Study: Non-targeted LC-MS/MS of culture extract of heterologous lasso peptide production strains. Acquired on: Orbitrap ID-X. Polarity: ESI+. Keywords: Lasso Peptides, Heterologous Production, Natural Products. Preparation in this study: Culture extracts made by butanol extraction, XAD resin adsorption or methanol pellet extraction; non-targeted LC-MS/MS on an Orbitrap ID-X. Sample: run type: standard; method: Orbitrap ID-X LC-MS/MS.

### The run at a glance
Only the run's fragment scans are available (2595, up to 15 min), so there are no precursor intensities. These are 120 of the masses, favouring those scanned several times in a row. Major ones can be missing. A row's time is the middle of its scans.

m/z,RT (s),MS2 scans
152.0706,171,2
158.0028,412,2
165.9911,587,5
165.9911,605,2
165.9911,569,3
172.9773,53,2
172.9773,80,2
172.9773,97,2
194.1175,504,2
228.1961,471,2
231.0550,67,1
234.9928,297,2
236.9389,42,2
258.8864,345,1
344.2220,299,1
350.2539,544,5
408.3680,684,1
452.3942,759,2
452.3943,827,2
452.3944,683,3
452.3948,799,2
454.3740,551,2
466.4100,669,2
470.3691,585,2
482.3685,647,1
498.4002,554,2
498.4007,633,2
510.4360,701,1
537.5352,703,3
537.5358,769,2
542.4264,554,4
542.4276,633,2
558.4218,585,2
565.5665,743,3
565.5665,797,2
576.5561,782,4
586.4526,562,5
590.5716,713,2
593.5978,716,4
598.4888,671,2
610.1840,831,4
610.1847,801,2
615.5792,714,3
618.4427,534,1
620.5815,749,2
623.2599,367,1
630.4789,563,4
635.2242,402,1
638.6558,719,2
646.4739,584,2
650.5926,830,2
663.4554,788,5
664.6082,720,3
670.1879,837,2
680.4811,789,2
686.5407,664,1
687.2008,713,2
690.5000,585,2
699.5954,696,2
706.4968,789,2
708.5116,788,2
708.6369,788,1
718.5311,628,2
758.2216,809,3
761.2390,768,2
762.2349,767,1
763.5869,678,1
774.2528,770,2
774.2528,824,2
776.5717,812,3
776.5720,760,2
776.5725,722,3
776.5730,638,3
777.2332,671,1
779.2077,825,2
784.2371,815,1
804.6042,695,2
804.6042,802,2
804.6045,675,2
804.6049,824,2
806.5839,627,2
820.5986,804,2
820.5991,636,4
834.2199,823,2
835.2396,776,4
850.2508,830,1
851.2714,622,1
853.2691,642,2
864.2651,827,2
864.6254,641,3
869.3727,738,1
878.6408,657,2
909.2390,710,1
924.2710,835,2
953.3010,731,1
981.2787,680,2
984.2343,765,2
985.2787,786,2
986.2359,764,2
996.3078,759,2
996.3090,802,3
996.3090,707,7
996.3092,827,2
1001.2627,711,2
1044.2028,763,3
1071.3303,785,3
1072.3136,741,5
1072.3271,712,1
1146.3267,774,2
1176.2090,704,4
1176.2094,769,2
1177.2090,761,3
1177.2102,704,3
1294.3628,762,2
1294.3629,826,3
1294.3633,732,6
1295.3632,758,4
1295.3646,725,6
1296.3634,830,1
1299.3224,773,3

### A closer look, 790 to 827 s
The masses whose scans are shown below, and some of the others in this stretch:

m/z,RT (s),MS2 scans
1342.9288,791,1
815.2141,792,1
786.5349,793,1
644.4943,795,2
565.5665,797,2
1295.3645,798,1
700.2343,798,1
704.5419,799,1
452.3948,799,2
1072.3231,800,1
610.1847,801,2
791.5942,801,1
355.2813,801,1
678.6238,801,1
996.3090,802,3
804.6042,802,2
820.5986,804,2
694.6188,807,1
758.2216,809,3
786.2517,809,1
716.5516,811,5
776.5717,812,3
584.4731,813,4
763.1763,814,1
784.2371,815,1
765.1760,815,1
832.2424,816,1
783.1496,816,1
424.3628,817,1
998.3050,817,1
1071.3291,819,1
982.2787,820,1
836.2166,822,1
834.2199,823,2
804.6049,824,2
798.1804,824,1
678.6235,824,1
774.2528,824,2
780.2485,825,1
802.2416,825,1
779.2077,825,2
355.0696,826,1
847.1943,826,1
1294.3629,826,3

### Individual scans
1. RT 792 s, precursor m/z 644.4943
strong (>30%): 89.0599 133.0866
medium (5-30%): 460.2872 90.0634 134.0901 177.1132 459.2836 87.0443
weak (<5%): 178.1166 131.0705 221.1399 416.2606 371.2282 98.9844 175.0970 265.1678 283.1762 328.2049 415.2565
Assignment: Ion formula probably C32H70NO11+. This spectrum alone may not be enough to confirm it. Confidence 0.72.
Candidates for C32H66O11 [M+NH4]+, with the chance of each: CCCCCCCCCCCCOCCOCCOCCOCCOCCOCCOCCOCCOCCOCCO, p=0.24; CC(C)CC(C)CC(CC(C)C)OCCOCCOCCOCCOCCOCCOCCOCCOCCOCCO, p=0.04; CCCCCCCCCCC(C)OCCOCCOCCOCCOCCOCCOCCOCCOCCOCCO (in silico), p=0.03; something else, p=0.69
Peaks: m/z 87.0443 C4H7O2+; m/z 89.0599 C4H9O2+

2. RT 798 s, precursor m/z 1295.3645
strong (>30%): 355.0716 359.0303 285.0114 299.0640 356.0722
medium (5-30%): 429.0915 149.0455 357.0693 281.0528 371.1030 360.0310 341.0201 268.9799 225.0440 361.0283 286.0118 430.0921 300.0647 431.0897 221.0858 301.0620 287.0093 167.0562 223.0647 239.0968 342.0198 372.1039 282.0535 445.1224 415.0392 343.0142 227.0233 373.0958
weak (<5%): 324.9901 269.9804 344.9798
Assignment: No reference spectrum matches. No formula scored well. Small ions: 167.0562 C6H7N4O2+, 149.0455 C6H5N4O+.

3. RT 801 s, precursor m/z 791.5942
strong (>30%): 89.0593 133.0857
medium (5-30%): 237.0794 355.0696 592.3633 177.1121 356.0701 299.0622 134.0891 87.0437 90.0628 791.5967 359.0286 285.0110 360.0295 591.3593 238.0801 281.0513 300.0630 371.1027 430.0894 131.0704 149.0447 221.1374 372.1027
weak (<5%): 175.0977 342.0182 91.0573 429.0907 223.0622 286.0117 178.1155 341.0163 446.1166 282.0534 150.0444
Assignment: Ion formula probably C39H84NO14+. What was isolated is the M+1 isotope of that ion. Confidence 0.57.

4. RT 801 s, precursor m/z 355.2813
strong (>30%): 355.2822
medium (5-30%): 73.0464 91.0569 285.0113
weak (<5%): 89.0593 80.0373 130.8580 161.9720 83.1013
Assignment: Reads as siloxane background ion. Confidence 0.95.

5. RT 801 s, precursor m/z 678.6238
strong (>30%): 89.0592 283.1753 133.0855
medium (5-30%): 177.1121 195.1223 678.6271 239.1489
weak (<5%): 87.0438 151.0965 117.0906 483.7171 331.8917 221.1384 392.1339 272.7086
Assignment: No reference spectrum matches. No formula scored well. Small ions: 89.0592 C4H9O2+.

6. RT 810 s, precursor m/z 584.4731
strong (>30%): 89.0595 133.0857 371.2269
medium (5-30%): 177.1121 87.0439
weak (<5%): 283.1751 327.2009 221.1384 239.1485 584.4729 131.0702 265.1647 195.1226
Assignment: [M+NH4]+ of C30H62O9; a weak lead is CCCCCCCCCCCCCCOCCOCCOCCOCCOCCOCCOCCOCCO or something close to it. Confidence 0.60.
Peaks: m/z 87.0439 C4H7O2+; m/z 89.0595 C4H9O2+; m/z 177.1121 C8H17O4+; m/z 283.1751 C12H27O7+; m/z 327.2009 C14H31O8+; m/z 371.2269 C16H35O9+; m/z 584.4729 precursor

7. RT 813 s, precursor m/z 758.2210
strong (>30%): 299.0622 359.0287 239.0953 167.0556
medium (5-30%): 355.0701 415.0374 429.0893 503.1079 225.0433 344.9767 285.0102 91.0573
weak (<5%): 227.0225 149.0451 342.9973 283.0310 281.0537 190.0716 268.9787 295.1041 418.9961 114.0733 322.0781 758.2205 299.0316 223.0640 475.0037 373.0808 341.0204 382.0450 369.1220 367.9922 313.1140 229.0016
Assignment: Reads as siloxane background ion. Confidence 0.95.

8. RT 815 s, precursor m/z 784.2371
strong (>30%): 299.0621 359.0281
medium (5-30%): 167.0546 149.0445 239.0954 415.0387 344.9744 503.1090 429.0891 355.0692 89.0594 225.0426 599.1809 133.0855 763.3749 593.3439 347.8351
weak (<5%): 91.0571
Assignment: Reads as siloxane background ion. Confidence 0.95.

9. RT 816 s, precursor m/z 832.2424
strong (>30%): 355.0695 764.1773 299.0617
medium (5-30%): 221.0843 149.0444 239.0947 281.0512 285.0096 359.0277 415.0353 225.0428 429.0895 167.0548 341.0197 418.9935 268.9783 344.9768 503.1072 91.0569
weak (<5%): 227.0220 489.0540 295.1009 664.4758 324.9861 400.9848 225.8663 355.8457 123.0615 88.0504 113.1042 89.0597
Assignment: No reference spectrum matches. No formula scored well. Precursor loses C5H8 to 764.1773. Small ions: 149.0444 C5H9O5+.

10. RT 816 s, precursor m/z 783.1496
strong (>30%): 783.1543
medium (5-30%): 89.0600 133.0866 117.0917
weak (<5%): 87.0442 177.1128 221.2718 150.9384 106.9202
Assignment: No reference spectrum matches. No formula scored well. Small ions: 89.0600 C4H9O2+, 87.0442 C4H7O2+.

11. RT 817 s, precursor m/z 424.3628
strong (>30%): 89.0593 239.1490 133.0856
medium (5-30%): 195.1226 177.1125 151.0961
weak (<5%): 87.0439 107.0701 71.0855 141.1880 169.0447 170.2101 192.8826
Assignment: Likely Laureth-5, CCCCCCCCCCCCOCCOCCOCCOCCOCCO or a close isomer (C22H46O6, [M+NH4]+). Confidence 0.78.
Candidates for C22H46O6 [M+NH4]+, with the chance of each: Laureth-5, CCCCCCCCCCCCOCCOCCOCCOCCOCCO, p=0.24; CCCCCCCCCCC(C)OCCOCCOCCOCCOCCO, p=0.17; CCCCCCCCCC(CC)OCCOCCOCCOCCOCCO, p=0.09; CCCCCCCC(CCCC)OCCOCCOCCOCCOCCO, p=0.04; something else, p=0.46
Peaks: m/z 151.0961 C6H15O4+; m/z 195.1226 C8H19O5+; m/z 239.1490 C10H23O6+

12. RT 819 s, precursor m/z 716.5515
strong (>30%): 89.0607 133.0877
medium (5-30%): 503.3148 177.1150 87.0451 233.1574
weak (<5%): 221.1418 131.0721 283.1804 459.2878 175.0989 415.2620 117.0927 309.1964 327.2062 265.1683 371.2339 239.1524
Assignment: Ion formula probably C36H78NO12+. A better scan would help confirm this.

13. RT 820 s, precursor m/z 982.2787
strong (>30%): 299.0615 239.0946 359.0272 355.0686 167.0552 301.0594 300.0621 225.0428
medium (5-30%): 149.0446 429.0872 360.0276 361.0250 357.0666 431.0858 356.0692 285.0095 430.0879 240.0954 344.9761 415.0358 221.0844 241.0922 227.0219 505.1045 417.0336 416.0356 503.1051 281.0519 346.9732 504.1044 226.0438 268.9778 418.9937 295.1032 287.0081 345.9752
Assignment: Reads as siloxane background ion. Confidence 0.95.

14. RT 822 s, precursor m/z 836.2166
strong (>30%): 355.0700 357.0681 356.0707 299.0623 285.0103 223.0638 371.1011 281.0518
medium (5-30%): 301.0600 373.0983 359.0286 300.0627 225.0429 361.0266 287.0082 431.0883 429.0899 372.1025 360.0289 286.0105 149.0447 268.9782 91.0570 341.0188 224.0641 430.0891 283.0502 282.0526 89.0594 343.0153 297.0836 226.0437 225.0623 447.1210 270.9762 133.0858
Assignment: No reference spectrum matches. No formula scored well. Small ions: 89.0594 C4H9O2+.

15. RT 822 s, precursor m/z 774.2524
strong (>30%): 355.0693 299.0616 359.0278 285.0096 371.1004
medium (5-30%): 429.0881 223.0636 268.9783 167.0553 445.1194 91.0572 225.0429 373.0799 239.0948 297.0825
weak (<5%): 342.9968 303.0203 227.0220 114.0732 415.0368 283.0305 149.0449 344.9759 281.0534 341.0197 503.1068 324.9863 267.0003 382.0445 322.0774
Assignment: Reads as siloxane background ion. Confidence 0.95.

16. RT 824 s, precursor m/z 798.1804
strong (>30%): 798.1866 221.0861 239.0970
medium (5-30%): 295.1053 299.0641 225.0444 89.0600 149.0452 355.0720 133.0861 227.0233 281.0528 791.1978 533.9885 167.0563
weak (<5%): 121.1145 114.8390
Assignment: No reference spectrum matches. No formula scored well. Small ions: 167.0563 C6H7N4O2+, 149.0452 C6H5N4O+, 89.0600 C4H9O2+.

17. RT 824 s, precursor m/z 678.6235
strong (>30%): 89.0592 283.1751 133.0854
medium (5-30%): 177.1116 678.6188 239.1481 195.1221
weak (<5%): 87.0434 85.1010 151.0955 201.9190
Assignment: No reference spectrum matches. No formula scored well. Small ions: 89.0592 C4H9O2+.

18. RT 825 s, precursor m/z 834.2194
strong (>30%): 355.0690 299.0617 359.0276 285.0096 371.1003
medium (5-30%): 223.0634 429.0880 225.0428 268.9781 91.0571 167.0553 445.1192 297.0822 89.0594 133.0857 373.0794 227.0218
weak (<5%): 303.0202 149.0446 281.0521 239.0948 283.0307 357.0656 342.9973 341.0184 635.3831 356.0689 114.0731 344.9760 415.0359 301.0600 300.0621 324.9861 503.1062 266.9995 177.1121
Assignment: Reads as siloxane background ion. Confidence 0.95.

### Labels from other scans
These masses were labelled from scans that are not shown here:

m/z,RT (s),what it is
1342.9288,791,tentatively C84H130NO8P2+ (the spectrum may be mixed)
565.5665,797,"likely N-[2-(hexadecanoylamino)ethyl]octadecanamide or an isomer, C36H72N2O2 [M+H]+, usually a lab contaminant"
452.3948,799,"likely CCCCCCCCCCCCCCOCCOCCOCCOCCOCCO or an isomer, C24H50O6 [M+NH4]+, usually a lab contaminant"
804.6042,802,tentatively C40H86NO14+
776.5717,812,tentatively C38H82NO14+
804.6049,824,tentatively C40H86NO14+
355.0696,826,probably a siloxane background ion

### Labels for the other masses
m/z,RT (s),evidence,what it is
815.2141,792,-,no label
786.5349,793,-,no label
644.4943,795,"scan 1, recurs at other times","tentatively C32H70NO11+ (perhaps background, or a peak's tail)"
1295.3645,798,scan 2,no label
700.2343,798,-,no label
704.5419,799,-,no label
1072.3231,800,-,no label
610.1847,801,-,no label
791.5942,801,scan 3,perhaps an isotope peak of C39H84NO14+
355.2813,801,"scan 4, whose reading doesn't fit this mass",no label
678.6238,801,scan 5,no label
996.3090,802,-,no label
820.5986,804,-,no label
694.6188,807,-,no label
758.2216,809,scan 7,probably a siloxane background ion
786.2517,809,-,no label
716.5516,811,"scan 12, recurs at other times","tentatively C36H78NO12+ (perhaps background, or a peak's tail)"
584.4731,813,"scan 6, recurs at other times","tentatively CCCCCCCCCCCCCCOCCOCCOCCOCCOCCOCCOCCOCCO or an isomer, C30H62O9 [M+NH4]+, usually a lab contaminant (perhaps background, or a peak's tail)"
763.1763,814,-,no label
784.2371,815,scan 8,probably a siloxane background ion
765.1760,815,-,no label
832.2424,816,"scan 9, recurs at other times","no label (perhaps background, or a peak's tail)"
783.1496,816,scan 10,no label
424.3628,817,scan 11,"likely Laureth-5 or an isomer, C22H46O6 [M+NH4]+, usually a lab contaminant"
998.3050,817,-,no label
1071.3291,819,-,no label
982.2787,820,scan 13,probably a siloxane background ion
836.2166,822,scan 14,no label
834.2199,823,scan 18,probably a siloxane background ion
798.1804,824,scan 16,no label
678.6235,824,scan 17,no label
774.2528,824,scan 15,probably a siloxane background ion
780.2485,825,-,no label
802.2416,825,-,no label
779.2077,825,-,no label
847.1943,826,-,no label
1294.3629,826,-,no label